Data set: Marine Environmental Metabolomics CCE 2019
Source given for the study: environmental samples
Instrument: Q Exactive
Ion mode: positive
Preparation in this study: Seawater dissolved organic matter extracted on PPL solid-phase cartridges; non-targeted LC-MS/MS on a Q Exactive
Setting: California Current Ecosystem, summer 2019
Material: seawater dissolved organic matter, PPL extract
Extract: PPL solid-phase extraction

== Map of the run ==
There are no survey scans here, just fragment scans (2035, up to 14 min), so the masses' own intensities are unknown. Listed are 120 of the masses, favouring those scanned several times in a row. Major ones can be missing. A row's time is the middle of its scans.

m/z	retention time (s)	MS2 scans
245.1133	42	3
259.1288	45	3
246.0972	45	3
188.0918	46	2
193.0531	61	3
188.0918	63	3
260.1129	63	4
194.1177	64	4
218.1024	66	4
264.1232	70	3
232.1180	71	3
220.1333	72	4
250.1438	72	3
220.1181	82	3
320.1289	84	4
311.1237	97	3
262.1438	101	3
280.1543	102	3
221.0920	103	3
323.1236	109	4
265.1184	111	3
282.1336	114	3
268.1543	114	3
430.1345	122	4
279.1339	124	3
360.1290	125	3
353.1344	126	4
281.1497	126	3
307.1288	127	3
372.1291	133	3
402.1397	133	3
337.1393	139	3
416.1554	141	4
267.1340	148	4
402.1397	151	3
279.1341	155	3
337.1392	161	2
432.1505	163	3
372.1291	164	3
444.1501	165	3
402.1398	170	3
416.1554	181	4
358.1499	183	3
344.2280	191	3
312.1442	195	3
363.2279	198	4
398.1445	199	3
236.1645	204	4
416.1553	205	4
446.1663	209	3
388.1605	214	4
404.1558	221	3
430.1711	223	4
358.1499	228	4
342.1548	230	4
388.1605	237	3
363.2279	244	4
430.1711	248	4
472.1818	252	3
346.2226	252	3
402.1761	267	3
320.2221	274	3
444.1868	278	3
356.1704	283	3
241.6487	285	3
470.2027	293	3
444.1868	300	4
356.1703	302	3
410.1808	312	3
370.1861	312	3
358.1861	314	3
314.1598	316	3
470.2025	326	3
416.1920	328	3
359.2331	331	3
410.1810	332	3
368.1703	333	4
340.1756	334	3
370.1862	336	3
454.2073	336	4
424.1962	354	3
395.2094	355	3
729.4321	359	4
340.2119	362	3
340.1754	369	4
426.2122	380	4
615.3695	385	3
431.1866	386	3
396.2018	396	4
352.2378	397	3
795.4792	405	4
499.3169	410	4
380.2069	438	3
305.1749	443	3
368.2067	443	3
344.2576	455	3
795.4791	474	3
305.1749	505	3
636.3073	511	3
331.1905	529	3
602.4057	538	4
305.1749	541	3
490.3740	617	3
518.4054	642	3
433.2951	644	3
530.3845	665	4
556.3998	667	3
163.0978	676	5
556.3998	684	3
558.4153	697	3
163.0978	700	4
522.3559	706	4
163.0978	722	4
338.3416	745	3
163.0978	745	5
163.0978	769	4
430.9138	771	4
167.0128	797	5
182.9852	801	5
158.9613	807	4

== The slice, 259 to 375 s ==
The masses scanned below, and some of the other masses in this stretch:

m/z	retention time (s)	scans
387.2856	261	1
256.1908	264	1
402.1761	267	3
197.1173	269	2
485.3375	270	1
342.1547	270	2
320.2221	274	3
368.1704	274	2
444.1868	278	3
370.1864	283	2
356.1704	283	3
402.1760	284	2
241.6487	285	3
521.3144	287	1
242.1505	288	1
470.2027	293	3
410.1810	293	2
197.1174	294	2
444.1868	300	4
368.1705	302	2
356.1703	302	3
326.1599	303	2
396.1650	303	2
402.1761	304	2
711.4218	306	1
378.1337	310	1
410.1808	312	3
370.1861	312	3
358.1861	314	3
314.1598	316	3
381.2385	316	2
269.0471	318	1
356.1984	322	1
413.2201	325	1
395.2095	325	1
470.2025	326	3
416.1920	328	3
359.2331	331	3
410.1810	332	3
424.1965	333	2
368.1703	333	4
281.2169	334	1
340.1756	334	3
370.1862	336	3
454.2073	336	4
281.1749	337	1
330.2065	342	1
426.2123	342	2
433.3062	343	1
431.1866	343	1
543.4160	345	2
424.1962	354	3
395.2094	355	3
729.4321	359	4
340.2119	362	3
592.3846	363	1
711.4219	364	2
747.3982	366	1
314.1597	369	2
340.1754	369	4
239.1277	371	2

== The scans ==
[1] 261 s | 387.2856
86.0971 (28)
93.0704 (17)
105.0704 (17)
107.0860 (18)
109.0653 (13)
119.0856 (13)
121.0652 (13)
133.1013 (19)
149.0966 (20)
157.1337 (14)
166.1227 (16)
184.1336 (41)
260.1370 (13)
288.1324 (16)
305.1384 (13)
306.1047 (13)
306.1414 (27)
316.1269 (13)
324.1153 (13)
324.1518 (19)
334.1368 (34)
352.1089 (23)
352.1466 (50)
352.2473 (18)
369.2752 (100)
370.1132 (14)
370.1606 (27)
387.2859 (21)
Best ion formula, uncertain: C20H39N2O5+. Confidence 0.56.
Annotated peaks: 387.2859: precursor | 369.2752: C20H37N2O4+ (H2O lost) | 184.1336: C10H18NO2+ | 166.1227: C10H16NO+ | 157.1337: C8H17N2O+ | 149.0966: C10H13O+ | 133.1013: C10H13+ | 121.0652: C8H9O+ | 119.0856: C9H11+ | 109.0653: C7H9O+ | 107.0860: C8H11+ | 105.0704: C8H9+ | 93.0704: C7H9+ | 86.0971: C5H12N+

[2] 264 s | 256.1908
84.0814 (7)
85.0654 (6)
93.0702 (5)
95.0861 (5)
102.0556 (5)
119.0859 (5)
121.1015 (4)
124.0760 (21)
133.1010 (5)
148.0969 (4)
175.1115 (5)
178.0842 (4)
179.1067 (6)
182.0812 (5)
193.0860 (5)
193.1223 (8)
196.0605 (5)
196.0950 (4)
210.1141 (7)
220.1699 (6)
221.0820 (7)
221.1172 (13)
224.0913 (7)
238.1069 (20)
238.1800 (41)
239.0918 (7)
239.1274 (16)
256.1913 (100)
Best ion formula, uncertain: C14H26NO3+.

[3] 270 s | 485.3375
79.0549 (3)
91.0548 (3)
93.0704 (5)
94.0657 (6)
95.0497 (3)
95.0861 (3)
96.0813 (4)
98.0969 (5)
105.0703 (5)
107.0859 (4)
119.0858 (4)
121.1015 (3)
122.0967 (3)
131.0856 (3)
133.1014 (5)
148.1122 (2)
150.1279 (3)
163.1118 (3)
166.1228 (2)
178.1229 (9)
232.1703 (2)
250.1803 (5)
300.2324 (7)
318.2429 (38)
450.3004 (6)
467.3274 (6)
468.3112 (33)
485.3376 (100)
Ion formula C29H45N2O4+; adduct and structure open. Confidence 0.99.
Annotated peaks: 485.3376: precursor | 468.3112: C29H42NO4+ (NH3 lost) | 467.3274: C29H43N2O3+ (H2O lost) | 300.2324: C20H30NO+ | 250.1803: C15H24NO2+ | 232.1703: C15H22NO+ | 178.1229: C11H16NO+ | 166.1228: C10H16NO+ | 163.1118: C11H15O+ | 150.1279: C10H16N+ | 148.1122: C10H14N+ | 133.1014: C10H13+ | 131.0856: C10H11+ | 122.0967: C8H12N+ | 121.1015: C9H13+ | 119.0858: C9H11+ | 107.0859: C8H11+ | 105.0703: C8H9+ | 98.0969: C6H12N+ | 96.0813: C6H10N+ | 95.0861: C7H11+ | 95.0497: C6H7O+ | 94.0657: C6H8N+ | 93.0704: C7H9+ | 91.0548: C7H7+ | 79.0549: C6H7+

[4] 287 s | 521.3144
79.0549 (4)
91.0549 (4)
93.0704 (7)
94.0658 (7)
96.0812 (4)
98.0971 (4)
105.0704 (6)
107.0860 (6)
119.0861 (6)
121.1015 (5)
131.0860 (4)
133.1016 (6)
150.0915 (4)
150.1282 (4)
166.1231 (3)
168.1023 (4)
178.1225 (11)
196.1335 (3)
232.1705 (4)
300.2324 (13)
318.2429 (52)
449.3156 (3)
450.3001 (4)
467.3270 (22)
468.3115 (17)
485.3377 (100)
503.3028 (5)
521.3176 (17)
Low-mass fragments fit 133.1016 C10H13+, 119.0861 C9H11+, 107.0860 C8H11+, 105.0704 C8H9+, 94.0658 C6H8N+, 93.0704 C7H9+. Candidate ion formulas, none certain: C29H46ClN2O4+, score 0.10.

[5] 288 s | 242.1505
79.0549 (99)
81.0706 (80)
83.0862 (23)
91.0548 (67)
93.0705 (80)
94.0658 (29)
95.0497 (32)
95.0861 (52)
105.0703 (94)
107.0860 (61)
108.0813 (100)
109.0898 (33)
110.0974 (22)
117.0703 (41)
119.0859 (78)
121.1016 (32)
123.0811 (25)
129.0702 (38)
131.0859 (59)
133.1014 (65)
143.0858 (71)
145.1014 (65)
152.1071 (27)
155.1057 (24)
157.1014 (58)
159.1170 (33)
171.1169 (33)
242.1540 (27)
Low-mass fragments fit 159.1170 C12H15+, 152.1071 C9H14NO+, 133.1014 C10H13+, 131.0859 C10H11+, 123.0811 C8H11O+, 121.1016 C9H13+, 119.0859 C9H11+, 117.0703 C9H9+, 108.0813 C7H10N+, 107.0860 C8H11+, 105.0703 C8H9+, 95.0861 C7H11+, 95.0497 C6H7O+, 94.0658 C6H8N+, 93.0705 C7H9+, 91.0548 C7H7+, 83.0862 C6H11+, 81.0706 C6H9+, 79.0549 C6H7+. Candidate ion formulas, none certain: C11H20N3O3+, score 0.08.

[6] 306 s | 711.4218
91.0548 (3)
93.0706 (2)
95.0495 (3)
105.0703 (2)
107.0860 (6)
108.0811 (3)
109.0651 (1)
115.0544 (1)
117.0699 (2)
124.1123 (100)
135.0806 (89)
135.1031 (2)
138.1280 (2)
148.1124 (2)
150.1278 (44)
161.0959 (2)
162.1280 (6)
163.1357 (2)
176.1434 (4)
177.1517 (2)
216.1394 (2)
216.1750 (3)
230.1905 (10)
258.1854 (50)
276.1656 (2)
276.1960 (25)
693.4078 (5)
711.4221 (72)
Candidate ion formulas, none certain: C40H59N2O9+, score 0.55. Top candidate: [M+H]+ of C40H58N2O9. Assuming C40H59N2O9+: fragment formulas: 276.1960 C17H26NO2+, 258.1854 C17H24NO+, 230.1905 C16H24N+, 162.1280 C11H16N+, 150.1278 C10H16N+, 135.0806 C9H11O+, 124.1123 C8H14N+, 107.0860 C8H11+.

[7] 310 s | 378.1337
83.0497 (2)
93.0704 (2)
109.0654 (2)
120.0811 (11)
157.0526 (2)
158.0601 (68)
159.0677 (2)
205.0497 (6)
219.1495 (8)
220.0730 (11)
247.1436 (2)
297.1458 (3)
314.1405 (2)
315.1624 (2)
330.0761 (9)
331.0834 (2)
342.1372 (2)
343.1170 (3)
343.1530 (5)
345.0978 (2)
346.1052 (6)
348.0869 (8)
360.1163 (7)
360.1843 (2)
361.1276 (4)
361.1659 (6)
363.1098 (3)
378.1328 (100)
Ion C22H20NO5+, likely [M+H]+ of C22H19NO5; structure open. Confidence 0.88.
Annotated peaks: 378.1328: precursor | 348.0869: C20H14NO5+ (C2H6 lost) | 220.0730: C12H12O4+• | 205.0497: C11H9O4+ | 158.0601: C10H8NO+ | 120.0811: C8H10N+

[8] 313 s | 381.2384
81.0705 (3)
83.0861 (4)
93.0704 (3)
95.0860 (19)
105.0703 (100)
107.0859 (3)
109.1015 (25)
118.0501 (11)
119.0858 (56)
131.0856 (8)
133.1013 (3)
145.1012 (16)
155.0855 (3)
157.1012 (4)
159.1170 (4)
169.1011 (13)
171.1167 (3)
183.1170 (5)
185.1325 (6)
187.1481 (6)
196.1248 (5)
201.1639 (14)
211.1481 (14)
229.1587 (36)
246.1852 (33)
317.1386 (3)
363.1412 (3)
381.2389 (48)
Low-mass fragments fit 131.0856 C10H11+, 119.0858 C9H11+, 118.0501 C4H8NO3+, 109.1015 C8H13+, 105.0703 C8H9+, 95.0860 C7H11+.

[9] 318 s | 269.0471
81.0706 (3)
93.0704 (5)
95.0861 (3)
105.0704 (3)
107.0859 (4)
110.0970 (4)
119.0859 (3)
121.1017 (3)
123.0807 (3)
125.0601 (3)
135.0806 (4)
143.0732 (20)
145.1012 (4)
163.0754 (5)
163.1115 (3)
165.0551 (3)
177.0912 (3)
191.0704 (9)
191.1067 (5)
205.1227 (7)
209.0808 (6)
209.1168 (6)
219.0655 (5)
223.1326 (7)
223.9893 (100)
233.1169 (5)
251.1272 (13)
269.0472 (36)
Best ion formula, uncertain: C12H16BrN2+. What was isolated is the M+2 isotope of that ion.

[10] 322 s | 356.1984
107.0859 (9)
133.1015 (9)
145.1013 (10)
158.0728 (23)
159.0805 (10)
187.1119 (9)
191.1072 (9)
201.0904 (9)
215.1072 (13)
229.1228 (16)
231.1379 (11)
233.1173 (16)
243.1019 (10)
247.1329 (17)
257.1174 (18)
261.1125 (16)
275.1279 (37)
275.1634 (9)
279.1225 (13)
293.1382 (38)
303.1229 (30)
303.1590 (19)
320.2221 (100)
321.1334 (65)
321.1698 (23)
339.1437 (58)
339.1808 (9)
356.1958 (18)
Reads as calcium adduct ion (CaC16H32N2O4+). Confidence 0.65.

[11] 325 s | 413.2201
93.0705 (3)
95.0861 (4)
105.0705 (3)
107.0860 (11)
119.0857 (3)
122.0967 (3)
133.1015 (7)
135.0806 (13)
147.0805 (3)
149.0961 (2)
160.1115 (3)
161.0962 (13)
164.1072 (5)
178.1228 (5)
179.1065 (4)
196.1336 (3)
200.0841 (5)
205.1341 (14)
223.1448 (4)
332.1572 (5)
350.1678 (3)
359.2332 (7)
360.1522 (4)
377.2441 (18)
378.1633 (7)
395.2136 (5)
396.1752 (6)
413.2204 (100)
Precursor loses HCl to 377.2441. Low-mass fragments fit 164.1072 C10H14NO+, 161.0962 C11H13O+, 147.0805 C10H11O+, 135.0806 C9H11O+, 133.1015 C10H13+, 122.0967 C8H12N+, 119.0857 C9H11+, 107.0860 C8H11+, 105.0705 C8H9+, 95.0861 C7H11+, 93.0705 C7H9+.

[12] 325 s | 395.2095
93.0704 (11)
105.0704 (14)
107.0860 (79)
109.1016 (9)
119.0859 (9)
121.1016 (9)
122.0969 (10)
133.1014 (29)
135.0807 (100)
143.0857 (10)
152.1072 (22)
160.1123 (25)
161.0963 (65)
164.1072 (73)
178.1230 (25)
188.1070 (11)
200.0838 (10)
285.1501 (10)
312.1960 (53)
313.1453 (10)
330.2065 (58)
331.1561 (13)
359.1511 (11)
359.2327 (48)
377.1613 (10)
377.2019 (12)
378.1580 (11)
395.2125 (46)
Low-mass fragments fit 164.1072 C10H14NO+, 161.0963 C11H13O+, 160.1123 C11H14N+, 152.1072 C9H14NO+, 143.0857 C11H11+, 135.0807 C9H11O+, 133.1014 C10H13+, 122.0969 C8H12N+, 121.1016 C9H13+, 119.0859 C9H11+, 109.1016 C8H13+, 107.0860 C8H11+, 105.0704 C8H9+, 93.0704 C7H9+. Candidate ion formulas, none certain: C20H32N2O4P+, score 0.26; C21H32ClN2O3+, score 0.12.

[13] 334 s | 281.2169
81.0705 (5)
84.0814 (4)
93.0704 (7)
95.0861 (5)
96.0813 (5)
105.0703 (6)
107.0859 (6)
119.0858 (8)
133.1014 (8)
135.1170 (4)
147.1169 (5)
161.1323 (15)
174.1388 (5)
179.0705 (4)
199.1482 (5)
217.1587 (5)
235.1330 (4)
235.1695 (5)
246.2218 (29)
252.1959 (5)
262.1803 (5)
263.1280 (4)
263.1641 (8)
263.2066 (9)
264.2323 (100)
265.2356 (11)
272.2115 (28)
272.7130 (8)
Low-mass fragments fit 81.0705 C6H9+.

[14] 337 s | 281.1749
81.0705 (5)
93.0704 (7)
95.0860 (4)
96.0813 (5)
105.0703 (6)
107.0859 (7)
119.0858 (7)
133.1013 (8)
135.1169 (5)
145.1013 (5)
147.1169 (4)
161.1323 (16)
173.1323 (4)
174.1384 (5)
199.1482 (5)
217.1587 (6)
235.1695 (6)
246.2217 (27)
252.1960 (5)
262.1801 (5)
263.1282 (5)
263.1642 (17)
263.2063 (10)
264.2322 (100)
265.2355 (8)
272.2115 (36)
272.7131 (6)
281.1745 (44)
Ion C16H25O4+, likely [M+H]+ of C16H24O4; structure open. Some main peaks are unassigned, so the spectrum may be mixed.

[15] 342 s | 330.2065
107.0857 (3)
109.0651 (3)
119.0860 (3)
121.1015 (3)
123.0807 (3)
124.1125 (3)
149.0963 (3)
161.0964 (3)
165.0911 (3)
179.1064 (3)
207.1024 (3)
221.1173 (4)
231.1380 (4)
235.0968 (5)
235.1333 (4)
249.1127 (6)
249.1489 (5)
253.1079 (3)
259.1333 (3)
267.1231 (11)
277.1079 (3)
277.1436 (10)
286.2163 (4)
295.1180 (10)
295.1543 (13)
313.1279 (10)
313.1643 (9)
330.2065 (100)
Low-mass fragments fit 161.0964 C11H13O+, 149.0963 C10H13O+, 124.1125 C8H14N+, 123.0807 C8H11O+, 121.1015 C9H13+, 119.0860 C9H11+, 109.0651 C7H9O+, 107.0857 C8H11+.

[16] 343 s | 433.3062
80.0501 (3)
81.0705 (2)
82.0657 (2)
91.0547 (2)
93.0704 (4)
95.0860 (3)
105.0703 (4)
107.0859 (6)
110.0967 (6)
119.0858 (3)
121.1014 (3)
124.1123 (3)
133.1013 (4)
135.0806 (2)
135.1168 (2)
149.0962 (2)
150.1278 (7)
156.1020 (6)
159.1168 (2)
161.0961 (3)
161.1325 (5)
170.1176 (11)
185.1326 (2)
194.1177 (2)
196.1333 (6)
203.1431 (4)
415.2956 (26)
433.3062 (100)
Ion C25H41N2O4+, likely [M+H]+ of C25H40N2O4; structure open. Confidence 0.81.
Annotated peaks: 433.3062: precursor | 203.1431: C14H19O+ | 196.1333: C11H18NO2+ | 194.1177: C11H16NO2+ | 185.1326: C14H17+ | 170.1176: C9H16NO2+ | 161.1325: C12H17+ | 161.0961: C11H13O+ | 159.1168: C12H15+ | 156.1020: C8H14NO2+ | 150.1278: C10H16N+ | 149.0962: C10H13O+ | 135.1168: C10H15+ | 135.0806: C9H11O+ | 133.1013: C10H13+ | 124.1123: C8H14N+ | 121.1014: C9H13+ | 119.0858: C9H11+ | 110.0967: C7H12N+ | 107.0859: C8H11+ | 105.0703: C8H9+ | 95.0860: C7H11+ | 93.0704: C7H9+ | 91.0547: C7H7+ | 82.0657: C5H8N+ | 81.0705: C6H9+ | 80.0501: C5H6N+

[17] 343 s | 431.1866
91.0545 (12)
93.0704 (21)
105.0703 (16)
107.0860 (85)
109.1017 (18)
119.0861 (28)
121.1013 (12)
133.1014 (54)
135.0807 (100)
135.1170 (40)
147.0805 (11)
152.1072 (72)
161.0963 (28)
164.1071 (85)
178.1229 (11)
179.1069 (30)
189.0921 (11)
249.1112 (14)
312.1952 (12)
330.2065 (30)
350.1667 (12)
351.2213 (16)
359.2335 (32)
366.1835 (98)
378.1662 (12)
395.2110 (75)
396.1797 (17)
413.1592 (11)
Precursor loses HCl to 395.2110, HPO3 to 351.2213. Low-mass fragments fit 164.1071 C10H14NO+, 161.0963 C11H13O+, 152.1072 C9H14NO+, 147.0805 C10H11O+, 135.1170 C10H15+, 135.0807 C9H11O+, 133.1014 C10H13+, 121.1013 C9H13+, 119.0861 C9H11+, 109.1017 C8H13+, 107.0860 C8H11+, 105.0703 C8H9+, 93.0704 C7H9+, 91.0545 C7H7+.

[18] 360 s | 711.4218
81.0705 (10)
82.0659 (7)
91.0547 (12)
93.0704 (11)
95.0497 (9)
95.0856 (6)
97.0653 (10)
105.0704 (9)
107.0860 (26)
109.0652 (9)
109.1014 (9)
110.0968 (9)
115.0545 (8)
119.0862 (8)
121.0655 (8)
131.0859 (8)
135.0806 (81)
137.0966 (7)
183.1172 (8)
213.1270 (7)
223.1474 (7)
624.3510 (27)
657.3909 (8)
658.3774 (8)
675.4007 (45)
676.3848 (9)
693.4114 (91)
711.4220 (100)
Best ion formula, uncertain: C40H59N2O9+. Confidence 0.58.
Annotated peaks: 711.4220: precursor | 693.4114: C40H57N2O8+ (H2O lost) | 676.3848: C40H54NO8+ (H2O + NH3 lost) | 675.4007: C40H55N2O7+ (2 H2O lost) | 658.3774: C40H52NO7+ (2 H2O + NH3 lost) | 657.3909: C40H53N2O6+ (3 H2O lost) | 183.1172: C14H15+ | 137.0966: C9H13O+ | 135.0806: C9H11O+ | 131.0859: C10H11+ | 121.0655: C8H9O+ | 119.0862: C9H11+ | 115.0545: C9H7+ | 110.0968: C7H12N+ | 109.1014: C8H13+ | 109.0652: C7H9O+ | 107.0860: C8H11+ | 105.0704: C8H9+ | 97.0653: C6H9O+ | 95.0856: C7H11+ | 95.0497: C6H7O+ | 93.0704: C7H9+ | 91.0547: C7H7+ | 82.0659: C5H8N+ | 81.0705: C6H9+

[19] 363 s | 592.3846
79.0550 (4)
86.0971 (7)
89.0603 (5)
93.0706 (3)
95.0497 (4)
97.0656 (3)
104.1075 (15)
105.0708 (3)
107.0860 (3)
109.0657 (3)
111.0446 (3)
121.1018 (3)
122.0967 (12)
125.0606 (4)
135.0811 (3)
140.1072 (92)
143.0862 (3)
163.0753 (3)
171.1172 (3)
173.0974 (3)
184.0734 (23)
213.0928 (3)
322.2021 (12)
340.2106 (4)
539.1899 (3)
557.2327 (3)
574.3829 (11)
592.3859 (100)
Ion C33H54NO8+, likely [M+H]+ of C33H53NO8; structure open. Confidence 0.84.
Annotated peaks: 592.3859: precursor | 322.2021: C18H28NO4+ | 140.1072: C8H14NO+ | 122.0967: C8H12N+ | 104.1075: C5H14NO+ | 95.0497: C6H7O+ | 86.0971: C5H12N+ | 79.0550: C6H7+

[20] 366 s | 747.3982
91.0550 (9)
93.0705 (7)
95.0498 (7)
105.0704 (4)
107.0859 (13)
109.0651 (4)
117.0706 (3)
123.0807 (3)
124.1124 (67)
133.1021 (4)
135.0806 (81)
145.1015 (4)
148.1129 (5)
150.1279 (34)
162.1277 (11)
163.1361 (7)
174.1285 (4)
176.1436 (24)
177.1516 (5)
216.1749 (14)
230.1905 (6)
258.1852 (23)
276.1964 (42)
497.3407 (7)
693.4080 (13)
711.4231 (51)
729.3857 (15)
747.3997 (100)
Precursor loses HCl to 711.4231. Low-mass fragments fit 174.1285 C12H16N+, 150.1279 C10H16N+, 148.1129 C10H14N+, 135.0806 C9H11O+, 124.1124 C8H14N+, 107.0859 C8H11+, 105.0704 C8H9+, 95.0498 C6H7O+, 93.0705 C7H9+, 91.0550 C7H7+.

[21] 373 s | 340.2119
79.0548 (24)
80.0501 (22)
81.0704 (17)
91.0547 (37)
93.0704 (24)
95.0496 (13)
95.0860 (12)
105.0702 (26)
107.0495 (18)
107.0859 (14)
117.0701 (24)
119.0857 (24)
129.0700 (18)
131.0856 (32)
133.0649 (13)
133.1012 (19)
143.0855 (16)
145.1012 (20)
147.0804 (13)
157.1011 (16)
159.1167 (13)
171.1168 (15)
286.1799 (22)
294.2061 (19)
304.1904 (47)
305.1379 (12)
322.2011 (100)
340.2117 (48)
Ion formula C18H30NO5+; adduct and structure open. Confidence 1.00.
Annotated peaks: 340.2117: precursor | 171.1168: C13H15+ | 159.1167: C12H15+ | 157.1011: C12H13+ | 147.0804: C10H11O+ | 143.0855: C11H11+ | 133.1012: C10H13+ | 133.0649: C9H9O+ | 131.0856: C10H11+ | 129.0700: C10H9+ | 119.0857: C9H11+ | 117.0701: C9H9+ | 107.0859: C8H11+ | 107.0495: C7H7O+ | 105.0702: C8H9+ | 95.0860: C7H11+ | 95.0496: C6H7O+ | 93.0704: C7H9+ | 91.0547: C7H7+ | 81.0704: C6H9+ | 80.0501: C5H6N+ | 79.0548: C6H7+

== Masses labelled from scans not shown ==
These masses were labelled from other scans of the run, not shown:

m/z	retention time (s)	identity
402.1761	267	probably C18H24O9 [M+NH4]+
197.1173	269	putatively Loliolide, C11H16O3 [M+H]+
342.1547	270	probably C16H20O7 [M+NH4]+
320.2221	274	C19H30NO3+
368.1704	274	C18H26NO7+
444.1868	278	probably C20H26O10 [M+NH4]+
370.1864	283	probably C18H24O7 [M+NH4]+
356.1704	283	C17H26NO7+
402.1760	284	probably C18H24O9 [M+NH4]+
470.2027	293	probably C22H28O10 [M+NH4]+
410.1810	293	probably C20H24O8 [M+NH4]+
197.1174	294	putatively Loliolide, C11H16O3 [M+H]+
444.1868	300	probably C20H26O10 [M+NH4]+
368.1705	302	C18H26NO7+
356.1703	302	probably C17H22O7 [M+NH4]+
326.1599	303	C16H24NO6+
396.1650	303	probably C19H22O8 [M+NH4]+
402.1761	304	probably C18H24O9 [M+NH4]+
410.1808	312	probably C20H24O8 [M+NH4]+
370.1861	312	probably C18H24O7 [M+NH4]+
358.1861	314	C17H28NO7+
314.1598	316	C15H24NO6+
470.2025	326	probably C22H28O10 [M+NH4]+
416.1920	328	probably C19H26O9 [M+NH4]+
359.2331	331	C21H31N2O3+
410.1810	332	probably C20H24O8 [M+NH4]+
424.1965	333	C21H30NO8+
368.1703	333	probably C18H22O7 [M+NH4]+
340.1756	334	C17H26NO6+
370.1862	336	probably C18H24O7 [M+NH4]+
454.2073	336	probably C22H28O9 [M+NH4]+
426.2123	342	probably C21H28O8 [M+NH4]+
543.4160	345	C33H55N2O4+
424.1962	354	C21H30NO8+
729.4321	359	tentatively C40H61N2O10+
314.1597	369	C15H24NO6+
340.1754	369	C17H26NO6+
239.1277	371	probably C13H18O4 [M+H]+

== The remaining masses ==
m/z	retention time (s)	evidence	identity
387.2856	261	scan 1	tentatively C20H39N2O5+
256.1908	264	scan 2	tentatively C14H26NO3+
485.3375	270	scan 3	C29H45N2O4+
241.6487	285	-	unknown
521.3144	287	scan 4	unknown
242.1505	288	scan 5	unknown
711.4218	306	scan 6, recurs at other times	unknown (perhaps background, or a peak's tail)
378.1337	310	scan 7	probably C22H19NO5 [M+H]+
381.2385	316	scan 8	unknown
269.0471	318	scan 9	perhaps an isotope peak of C12H16BrN2+
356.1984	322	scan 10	probably a calcium adduct ion
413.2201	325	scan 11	unknown
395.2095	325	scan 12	unknown
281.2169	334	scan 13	unknown
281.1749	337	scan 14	probably C16H24O4 [M+H]+ (the spectrum may be mixed)
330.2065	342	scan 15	unknown
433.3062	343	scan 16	probably C25H40N2O4 [M+H]+
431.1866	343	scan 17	unknown
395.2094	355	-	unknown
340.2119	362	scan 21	C18H30NO5+
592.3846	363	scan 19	probably C33H53NO8 [M+H]+
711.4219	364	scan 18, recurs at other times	tentatively C40H59N2O9+ (perhaps background, or a peak's tail)
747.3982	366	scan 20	unknown